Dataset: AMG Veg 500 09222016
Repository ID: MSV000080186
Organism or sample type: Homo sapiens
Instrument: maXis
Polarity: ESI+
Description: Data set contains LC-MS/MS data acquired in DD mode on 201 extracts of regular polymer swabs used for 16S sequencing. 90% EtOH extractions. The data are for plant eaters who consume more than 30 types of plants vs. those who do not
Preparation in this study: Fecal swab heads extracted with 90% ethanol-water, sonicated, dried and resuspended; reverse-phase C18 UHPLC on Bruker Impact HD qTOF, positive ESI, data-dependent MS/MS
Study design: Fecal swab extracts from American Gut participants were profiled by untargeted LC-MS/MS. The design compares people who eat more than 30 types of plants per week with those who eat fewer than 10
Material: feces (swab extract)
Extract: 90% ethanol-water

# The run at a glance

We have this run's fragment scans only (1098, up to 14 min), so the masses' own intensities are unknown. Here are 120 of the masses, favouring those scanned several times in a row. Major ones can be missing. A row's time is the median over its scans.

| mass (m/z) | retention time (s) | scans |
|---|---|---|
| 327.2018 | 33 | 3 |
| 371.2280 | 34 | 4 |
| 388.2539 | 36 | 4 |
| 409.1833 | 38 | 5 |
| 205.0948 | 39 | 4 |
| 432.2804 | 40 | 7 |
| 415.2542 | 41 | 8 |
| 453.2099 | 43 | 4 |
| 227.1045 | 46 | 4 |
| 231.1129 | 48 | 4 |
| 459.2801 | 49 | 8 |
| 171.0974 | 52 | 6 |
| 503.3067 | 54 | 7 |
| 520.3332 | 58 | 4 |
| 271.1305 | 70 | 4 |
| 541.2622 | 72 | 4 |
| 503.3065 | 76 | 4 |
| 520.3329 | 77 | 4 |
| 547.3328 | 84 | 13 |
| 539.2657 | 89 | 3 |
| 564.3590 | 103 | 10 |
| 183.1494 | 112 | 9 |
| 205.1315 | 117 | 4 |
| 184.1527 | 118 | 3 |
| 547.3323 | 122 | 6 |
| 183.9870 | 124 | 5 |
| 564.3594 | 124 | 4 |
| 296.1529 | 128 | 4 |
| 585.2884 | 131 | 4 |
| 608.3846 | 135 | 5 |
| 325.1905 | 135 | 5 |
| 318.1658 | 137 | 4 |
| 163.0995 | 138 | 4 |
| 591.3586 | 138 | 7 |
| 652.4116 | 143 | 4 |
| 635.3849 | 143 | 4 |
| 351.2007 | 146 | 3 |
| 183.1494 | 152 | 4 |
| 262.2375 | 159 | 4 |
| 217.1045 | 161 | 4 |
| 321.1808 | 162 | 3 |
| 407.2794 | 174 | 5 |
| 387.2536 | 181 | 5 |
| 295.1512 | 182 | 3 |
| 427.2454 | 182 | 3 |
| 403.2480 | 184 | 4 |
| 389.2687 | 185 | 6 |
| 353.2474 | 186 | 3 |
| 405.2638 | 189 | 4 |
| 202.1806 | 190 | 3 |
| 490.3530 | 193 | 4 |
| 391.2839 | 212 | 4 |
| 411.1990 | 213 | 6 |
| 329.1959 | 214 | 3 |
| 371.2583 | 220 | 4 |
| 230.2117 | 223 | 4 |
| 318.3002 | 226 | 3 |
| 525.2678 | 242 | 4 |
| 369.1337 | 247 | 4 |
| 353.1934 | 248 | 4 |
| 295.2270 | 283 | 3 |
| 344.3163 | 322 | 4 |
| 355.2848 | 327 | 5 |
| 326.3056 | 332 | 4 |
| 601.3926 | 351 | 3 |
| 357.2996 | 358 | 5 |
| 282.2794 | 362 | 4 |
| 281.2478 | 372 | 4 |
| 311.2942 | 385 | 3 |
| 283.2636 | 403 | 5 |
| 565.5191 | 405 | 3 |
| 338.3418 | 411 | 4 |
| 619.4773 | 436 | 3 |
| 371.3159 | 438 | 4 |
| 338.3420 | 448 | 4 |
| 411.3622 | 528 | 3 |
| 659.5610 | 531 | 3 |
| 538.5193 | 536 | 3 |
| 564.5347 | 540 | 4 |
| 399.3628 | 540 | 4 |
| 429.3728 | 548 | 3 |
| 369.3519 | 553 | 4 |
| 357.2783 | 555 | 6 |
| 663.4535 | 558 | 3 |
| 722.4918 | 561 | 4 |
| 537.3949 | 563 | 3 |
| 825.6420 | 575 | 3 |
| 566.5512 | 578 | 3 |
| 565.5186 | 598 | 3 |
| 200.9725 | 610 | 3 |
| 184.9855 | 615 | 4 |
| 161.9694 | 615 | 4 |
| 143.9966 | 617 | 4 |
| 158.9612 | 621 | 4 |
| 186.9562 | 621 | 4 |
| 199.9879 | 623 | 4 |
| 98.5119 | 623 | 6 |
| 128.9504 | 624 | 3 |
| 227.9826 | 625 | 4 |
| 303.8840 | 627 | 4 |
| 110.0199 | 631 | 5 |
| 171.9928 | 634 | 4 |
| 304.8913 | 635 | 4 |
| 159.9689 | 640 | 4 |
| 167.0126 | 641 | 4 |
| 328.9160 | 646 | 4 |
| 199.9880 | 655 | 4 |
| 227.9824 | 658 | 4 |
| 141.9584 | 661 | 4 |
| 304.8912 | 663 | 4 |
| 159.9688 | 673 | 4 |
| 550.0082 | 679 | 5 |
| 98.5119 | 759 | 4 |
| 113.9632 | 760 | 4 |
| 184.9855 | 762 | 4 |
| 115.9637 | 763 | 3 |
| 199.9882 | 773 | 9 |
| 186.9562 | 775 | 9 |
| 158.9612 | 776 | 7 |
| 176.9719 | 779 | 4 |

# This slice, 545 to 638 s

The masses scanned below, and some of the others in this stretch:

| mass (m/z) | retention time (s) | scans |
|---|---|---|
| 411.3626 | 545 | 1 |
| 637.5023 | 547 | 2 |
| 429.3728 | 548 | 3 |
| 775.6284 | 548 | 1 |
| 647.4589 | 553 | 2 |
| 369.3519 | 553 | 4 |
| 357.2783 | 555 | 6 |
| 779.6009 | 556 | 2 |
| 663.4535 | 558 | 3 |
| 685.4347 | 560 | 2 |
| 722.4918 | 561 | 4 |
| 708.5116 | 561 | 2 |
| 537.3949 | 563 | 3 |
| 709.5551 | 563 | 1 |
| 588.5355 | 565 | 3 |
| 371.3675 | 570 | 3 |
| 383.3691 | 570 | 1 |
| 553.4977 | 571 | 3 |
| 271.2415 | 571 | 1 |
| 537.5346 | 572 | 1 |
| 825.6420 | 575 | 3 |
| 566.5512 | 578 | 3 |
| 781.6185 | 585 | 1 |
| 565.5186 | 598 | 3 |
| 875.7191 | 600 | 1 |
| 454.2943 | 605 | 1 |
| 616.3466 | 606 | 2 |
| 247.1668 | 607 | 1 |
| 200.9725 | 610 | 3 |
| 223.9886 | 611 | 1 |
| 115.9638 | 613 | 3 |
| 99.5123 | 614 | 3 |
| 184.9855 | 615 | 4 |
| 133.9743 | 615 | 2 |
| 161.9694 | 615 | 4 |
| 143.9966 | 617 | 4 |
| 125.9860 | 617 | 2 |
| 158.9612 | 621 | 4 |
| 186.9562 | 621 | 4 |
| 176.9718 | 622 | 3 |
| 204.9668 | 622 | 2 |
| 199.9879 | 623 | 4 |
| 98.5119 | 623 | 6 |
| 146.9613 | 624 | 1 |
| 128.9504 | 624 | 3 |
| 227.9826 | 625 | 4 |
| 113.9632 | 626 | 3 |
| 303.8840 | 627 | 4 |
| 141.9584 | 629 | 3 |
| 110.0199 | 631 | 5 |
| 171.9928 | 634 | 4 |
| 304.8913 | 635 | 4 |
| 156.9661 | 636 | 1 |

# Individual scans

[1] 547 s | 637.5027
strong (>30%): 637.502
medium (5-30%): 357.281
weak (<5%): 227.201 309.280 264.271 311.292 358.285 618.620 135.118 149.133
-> By mass alone: 149.133 C11H17+. No formula scored well. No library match.

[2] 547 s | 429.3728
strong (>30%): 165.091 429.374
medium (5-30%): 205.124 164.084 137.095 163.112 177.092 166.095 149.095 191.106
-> Ion C29H49O2+, likely [M+H]+ of C29H48O2; structure open. Class: Prenol lipids.
Assigned peaks:
  m/z 429.374 C29H49O2+ (precursor)
  m/z 191.106 C12H15O2+
  m/z 165.091 C10H13O2+
  m/z 164.084 C10H12O2+•
  m/z 163.112 C11H15O+
  m/z 149.095 C10H13O+
  m/z 137.095 C9H13O+

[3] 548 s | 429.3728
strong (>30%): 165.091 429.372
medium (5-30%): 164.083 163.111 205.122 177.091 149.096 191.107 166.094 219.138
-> Ion C29H49O2+, likely [M+H]+ of C29H48O2; structure open. Class: Prenol lipids.
Assigned peaks:
  m/z 429.372 C29H49O2+ (precursor)
  m/z 219.138 C14H19O2+
  m/z 205.122 C13H17O2+
  m/z 191.107 C12H15O2+
  m/z 177.091 C11H13O2+
  m/z 165.091 C10H13O2+
  m/z 164.083 C10H12O2+•
  m/z 163.111 C11H15O+
  m/z 149.096 C10H13O+

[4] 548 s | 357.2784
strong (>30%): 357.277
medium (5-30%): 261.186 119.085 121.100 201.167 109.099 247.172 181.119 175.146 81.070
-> The ion is C24H37O2+.

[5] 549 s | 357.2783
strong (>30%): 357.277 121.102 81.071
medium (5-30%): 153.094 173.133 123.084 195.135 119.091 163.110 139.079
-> The ion is C24H37O2+. A better scan would help confirm this.

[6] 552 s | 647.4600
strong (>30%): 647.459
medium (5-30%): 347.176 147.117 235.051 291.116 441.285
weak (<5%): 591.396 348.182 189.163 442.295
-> [M+H]+ of C42H63O3P; best candidate, uncertain: Irgafos 168, CC(C)(C)c1ccc(OP(Oc2ccc(C(C)(C)C)cc2C(C)(C)C)Oc2ccc(C(C)(C)C)cc2C(C)(C)C)c(C(C)(C)C)c1.
Possible structures for C42H63O3P [M+H]+ (probability):
  Irgafos 168, CC(C)(C)c1ccc(OP(Oc2ccc(C(C)(C)C)cc2C(C)(C)C)Oc2ccc(C(C)(C)C)cc2C(C)(C)C)c(C(C)(C)C)c1 65%
  tris[2-tert-butyl-4-(2-methylpropyl)phenyl] phosphite, CC(C)Cc1ccc(OP(Oc2ccc(CC(C)C)cc2C(C)(C)C)Oc2ccc(CC(C)C)cc2C(C)(C)C)c(C(C)(C)C)c1 3%
  none of these 32%
Assigned peaks:
  m/z 647.459 C42H64O3P+ (precursor)
  m/z 591.396 C38H56O3P+ loss of C4H8
  m/z 347.176 C20H28O3P+
  m/z 291.116 C23H15+
  m/z 235.051 C12H12O3P+
  m/z 189.163 C14H21+
  m/z 147.117 C11H15+

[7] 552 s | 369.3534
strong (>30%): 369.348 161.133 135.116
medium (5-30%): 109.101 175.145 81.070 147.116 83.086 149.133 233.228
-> By mass alone: 147.116 C11H15+, 135.116 C10H15+, 109.101 C8H13+, 81.070 C6H9+. No formula scored well. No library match.

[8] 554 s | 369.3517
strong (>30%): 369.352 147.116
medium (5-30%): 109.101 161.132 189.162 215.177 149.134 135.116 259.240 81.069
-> The ion is C27H45+.
Assigned peaks:
  m/z 369.352 C27H45+ (precursor)
  m/z 161.132 C12H17+
  m/z 147.116 C11H15+
  m/z 135.116 C10H15+
  m/z 109.101 C8H13+
  m/z 81.069 C6H9+

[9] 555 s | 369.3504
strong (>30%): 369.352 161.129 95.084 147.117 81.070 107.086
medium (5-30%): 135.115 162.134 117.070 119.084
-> The ion is C27H45+. A better scan would help confirm this.

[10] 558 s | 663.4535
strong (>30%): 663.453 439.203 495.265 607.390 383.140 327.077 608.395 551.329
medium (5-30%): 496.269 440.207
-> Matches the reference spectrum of Tris(2,4-di-tert-butylphenyl)phosphate. Formula C42H63O4P, ion [M+H]+, structure CC(C)(C)c1ccc(OP(=O)(Oc2ccc(C(C)(C)C)cc2C(C)(C)C)Oc2ccc(C(C)(C)C)cc2C(C)(C)C)c(C(C)(C)C)c1. A positional isomer or stereoisomer could give the same spectrum.
Assigned peaks:
  m/z 663.453 C42H64O4P+ (precursor)
  m/z 607.390 C38H56O4P+ loss of C4H8
  m/z 551.329 C34H48O4P+ loss of C8H16
  m/z 495.265 C30H40O4P+ loss of C12H24
  m/z 439.203 C26H32O4P+
  m/z 383.140 C22H24O4P+
  m/z 327.077 C18H16O4P+

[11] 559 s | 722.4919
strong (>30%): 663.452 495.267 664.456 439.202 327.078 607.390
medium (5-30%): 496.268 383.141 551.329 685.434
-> Tentative composition C44H69NO5P+.
Assigned peaks:
  m/z 663.452 C42H64O4P+ loss of C2H5NO
  m/z 607.390 C38H56O4P+ loss of C6H13NO
  m/z 551.329 C34H48O4P+ loss of C10H21NO
  m/z 495.267 C30H40O4P+
  m/z 439.202 C26H32O4P+
  m/z 327.078 C18H16O4P+

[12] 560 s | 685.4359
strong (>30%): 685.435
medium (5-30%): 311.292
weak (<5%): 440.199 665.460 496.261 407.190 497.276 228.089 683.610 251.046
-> Comes out with scan 10, and the two masses fit one molecule, C42H63O4P, as [M+H]+ there and [M+Na]+ here. That would make the ion C42H63NaO4P+.

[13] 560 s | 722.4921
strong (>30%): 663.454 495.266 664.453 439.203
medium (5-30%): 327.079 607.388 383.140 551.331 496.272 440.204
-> Tentative composition C44H69NO5P+.
Assigned peaks:
  m/z 663.454 C42H64O4P+ loss of C2H5NO
  m/z 607.388 C38H56O4P+ loss of C6H13NO
  m/z 551.331 C34H48O4P+ loss of C10H21NO
  m/z 495.266 C30H40O4P+
  m/z 439.203 C26H32O4P+
  m/z 383.140 C22H24O4P+

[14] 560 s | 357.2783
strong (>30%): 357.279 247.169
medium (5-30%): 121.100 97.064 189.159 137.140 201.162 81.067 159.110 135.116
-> Tentative composition C24H37O2+.

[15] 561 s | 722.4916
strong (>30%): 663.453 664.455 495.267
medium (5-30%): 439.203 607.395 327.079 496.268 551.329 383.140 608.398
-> Tentative composition C44H69NO5P+.
Assigned peaks:
  m/z 663.453 C42H64O4P+ loss of C2H5NO
  m/z 551.329 C34H48O4P+ loss of C10H21NO
  m/z 495.267 C30H40O4P+
  m/z 439.203 C26H32O4P+
  m/z 383.140 C22H24O4P+

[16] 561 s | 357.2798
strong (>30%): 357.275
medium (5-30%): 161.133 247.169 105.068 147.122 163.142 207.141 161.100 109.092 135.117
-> By mass alone: 135.117 C10H15+. No formula scored well. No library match.

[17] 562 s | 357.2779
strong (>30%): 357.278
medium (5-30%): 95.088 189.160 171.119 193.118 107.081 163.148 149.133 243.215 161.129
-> Tentative composition C24H37O2+.

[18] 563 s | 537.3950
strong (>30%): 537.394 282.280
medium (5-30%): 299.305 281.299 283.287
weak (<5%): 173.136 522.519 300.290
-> Tentative composition C35H53O4+. A better scan would help confirm this. Much of the strong signal is not assigned to this ion.

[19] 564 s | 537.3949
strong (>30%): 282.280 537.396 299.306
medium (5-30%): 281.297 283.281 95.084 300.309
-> Tentative composition C35H53O4+. A better scan would help confirm this. Much of the strong signal is not assigned to this ion.

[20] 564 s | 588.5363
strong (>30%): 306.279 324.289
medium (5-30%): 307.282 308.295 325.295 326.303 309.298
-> Ion C38H70NO3+, likely [M+H]+ of C38H69NO3; structure open.
Possible structures for C38H69NO3 [M+H]+ (probability):
  CCCCCC=CCC=CCCCCCCCC(=O)NCCOC(=O)CCCCCCCC=CCCCCCCCC (in silico) 19%
  none of these 81%
Assigned peaks:
  m/z 324.289 C20H38NO2+
  m/z 308.295 C20H38NO+
  m/z 306.279 C20H36NO+

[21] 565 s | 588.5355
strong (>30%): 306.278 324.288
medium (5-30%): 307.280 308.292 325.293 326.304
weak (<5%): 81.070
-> Tentatively the lipid Cer 36:1;O2 (C36H71NO3, [M+Na]+). This ion alone may not settle the call.
Assigned peaks:
  m/z 326.304 C20H40NO2+
  m/z 324.288 C18H39NNaO2+
  m/z 308.292 C18H39NNaO+
  m/z 306.278 C20H36NO+
  m/z 81.070 C6H9+

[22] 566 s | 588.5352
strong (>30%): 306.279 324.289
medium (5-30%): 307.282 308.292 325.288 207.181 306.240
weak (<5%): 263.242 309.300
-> Tentatively the lipid Cer 36:1;O2 (C36H71NO3, [M+Na]+). This ion alone may not settle the call.
Assigned peaks:
  m/z 324.289 C20H38NO2+
  m/z 308.292 C18H39NNaO+
  m/z 306.279 C20H36NO+
  m/z 306.240 C17H33NNaO2+

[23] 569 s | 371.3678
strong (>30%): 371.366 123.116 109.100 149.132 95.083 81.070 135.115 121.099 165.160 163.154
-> Tentative composition C27H47+. A better scan would help confirm this.

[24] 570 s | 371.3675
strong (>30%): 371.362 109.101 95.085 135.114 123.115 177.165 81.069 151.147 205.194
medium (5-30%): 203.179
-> By mass alone: 109.101 C8H13+, 95.085 C7H11+, 81.069 C6H9+. No formula scored well. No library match.

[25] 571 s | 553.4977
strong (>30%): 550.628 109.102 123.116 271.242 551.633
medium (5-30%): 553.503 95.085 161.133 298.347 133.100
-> Tentative composition C38H65O2+.

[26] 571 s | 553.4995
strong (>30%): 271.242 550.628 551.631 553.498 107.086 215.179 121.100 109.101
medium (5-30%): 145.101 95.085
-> Tentative composition C38H65O2+.
Assigned peaks:
  m/z 553.498 C38H65O2+ (precursor)
  m/z 271.242 C20H31+
  m/z 215.179 C16H23+
  m/z 145.101 C11H13+
  m/z 109.101 C8H13+
  m/z 107.086 C8H11+
  m/z 95.085 C7H11+

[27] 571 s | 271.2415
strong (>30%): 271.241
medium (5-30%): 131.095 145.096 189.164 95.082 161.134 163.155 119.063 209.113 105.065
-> Tentative composition C20H31+. The call may need more than this one scan. Much of the strong signal is not assigned to this ion.

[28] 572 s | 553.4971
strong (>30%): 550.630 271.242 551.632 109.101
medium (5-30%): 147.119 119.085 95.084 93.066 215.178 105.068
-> Tentative composition C38H65O2+. Much of the strong signal is not assigned to this ion.

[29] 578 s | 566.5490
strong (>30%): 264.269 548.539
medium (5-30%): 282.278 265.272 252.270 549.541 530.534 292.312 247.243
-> Fragments are those of a ceramide. Mass fits Cer 18:1;O2/18:0, C36H71NO3, as [M+H]+.
Assigned peaks:
  m/z 548.539 C36H70NO2+ loss of H2O
  m/z 282.278 C18H36NO+
  m/z 264.269 C18H34N+

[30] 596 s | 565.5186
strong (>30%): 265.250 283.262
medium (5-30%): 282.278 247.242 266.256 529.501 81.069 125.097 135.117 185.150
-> The ion is C36H69O4+. A better scan would help confirm this.

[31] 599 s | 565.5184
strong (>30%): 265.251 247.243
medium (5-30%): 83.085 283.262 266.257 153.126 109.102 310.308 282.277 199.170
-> The ion is C36H69O4+.
Assigned peaks:
  m/z 283.262 C18H35O2+
  m/z 265.251 C18H33O+
  m/z 247.243 C18H31+
  m/z 153.126 C10H17O+
  m/z 109.102 C8H13+
  m/z 83.085 C6H11+

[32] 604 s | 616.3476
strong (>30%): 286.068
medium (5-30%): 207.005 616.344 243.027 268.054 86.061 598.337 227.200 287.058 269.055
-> Ion C27H55NO12P+, likely [M+H]+ of C27H54NO12P; structure open.
Assigned peaks:
  m/z 616.344 C27H55NO12P+ (precursor)
  m/z 598.337 C27H53NO11P+ loss of H2O
  m/z 286.068 C8H17NO8P+
  m/z 243.027 C6H12O8P+
  m/z 227.200 C14H27O2+
  m/z 207.005 C6H8O6P+
  m/z 86.061 C4H8NO+

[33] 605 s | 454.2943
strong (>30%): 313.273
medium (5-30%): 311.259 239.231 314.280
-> Lipid: LPE 16:0 (C21H44NO7P, [M+H]+).
Assigned peaks:
  m/z 313.273 C19H37O3+ loss of C2H8NO4P
  m/z 311.259 C19H35O3+

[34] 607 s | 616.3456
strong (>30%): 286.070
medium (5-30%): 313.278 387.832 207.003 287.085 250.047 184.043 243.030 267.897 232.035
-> Ion C27H55NO12P+, likely [M+H]+ of C27H54NO12P; structure open. A better scan would help confirm this.
Assigned peaks:
  m/z 286.070 C15H12NO5+
  m/z 250.047 C8H13NO6P+

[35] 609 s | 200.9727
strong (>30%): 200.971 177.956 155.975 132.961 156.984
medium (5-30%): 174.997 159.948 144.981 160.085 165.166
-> Reads as inorganic or metal-containing ion.

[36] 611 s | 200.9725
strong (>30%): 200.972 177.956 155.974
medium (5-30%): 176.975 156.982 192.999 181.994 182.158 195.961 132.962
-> Reads as inorganic or metal-containing ion.

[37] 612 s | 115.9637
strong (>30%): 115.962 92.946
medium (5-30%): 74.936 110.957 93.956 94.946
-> Probably not a sample metabolite as such: nickel adduct ion, NiC2H4NO+.

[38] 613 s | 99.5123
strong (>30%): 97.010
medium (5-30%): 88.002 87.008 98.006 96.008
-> No formula scored well. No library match.

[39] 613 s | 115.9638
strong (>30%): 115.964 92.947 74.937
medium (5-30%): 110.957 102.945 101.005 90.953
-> Reads as inorganic or metal-containing ion.

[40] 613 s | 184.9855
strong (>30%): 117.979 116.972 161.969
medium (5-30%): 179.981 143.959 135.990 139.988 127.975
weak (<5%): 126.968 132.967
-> Reads as inorganic or metal-containing ion.

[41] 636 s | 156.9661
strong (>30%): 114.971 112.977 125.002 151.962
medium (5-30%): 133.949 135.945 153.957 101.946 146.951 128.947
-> Reads as inorganic or metal-containing ion.

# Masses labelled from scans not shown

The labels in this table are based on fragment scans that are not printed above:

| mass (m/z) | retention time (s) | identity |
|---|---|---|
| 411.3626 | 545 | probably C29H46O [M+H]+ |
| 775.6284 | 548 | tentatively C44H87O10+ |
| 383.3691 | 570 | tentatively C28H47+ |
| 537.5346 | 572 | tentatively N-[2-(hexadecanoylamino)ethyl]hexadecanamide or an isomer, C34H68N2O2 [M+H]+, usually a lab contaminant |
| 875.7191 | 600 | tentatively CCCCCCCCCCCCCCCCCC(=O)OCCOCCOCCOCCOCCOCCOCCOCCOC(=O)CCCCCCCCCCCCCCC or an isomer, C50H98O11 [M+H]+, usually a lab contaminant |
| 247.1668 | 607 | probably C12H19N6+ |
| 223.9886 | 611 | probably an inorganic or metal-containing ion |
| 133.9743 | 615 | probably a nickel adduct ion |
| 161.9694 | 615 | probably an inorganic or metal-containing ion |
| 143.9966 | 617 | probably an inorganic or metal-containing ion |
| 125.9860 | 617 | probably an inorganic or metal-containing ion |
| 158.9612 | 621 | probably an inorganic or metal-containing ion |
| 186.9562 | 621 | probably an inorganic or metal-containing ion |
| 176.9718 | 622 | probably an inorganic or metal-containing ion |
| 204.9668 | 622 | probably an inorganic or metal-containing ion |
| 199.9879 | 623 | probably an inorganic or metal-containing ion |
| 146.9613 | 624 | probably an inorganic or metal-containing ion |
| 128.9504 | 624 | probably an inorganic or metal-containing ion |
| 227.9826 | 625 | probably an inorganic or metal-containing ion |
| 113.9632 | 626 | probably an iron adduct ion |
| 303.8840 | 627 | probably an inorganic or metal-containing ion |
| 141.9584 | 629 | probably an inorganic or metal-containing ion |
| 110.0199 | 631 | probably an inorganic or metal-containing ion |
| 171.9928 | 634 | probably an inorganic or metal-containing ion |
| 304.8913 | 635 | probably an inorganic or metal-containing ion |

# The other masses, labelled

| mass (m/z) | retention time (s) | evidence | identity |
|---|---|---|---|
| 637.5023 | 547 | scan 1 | unknown |
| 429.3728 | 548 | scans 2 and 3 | probably C29H48O2 [M+H]+ |
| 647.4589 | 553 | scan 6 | tentatively Irgafos 168, C42H63O3P [M+H]+, usually a lab contaminant |
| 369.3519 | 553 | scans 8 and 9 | C27H45+ |
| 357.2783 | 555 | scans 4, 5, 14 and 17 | probably C24H37O2+ |
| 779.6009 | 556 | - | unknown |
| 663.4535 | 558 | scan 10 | putatively Tris(2,4-di-tert-butylphenyl)phosphate, C42H63O4P [M+H]+, usually a lab contaminant |
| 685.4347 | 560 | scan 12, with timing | probably [M+Na]+ of the molecule that gives 663.4535 (putatively Tris(2,4-di-tert-butylphenyl)phosphate), usually a lab contaminant |
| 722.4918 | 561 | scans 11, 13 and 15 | tentatively C44H69NO5P+ |
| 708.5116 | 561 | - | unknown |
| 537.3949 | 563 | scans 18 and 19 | tentatively C35H53O4+ (the spectrum may be mixed) |
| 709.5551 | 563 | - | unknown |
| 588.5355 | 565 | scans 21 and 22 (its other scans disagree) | tentatively Cer 36:1;O2, C36H71NO3 [M+Na]+ |
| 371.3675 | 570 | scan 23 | tentatively C27H47+ |
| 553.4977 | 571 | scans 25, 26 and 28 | tentatively C38H65O2+ |
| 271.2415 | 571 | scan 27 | tentatively C20H31+ (the spectrum may be mixed) |
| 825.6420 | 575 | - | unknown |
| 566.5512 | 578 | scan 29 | Cer 18:1;O2/18:0, C36H71NO3 [M+H]+ |
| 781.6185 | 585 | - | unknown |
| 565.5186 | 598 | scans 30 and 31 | probably C36H69O4+ |
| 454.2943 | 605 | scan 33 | LPE 16:0, C21H44NO7P [M+H]+ |
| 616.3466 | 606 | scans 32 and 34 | probably C27H54NO12P [M+H]+ |
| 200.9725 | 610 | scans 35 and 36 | probably an inorganic or metal-containing ion |
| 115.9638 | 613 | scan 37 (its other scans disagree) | probably a nickel adduct ion |
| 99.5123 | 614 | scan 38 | unknown |
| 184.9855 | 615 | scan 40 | probably an inorganic or metal-containing ion |
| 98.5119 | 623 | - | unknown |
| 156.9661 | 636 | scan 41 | probably an inorganic or metal-containing ion |

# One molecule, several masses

- At 558 s, 2 masses probably come from one molecule, putatively Tris(2,4-di-tert-butylphenyl)phosphate (C42H63O4P), usually a lab contaminant: 663.4535 [M+H]+ and 685.4347 [M+Na]+.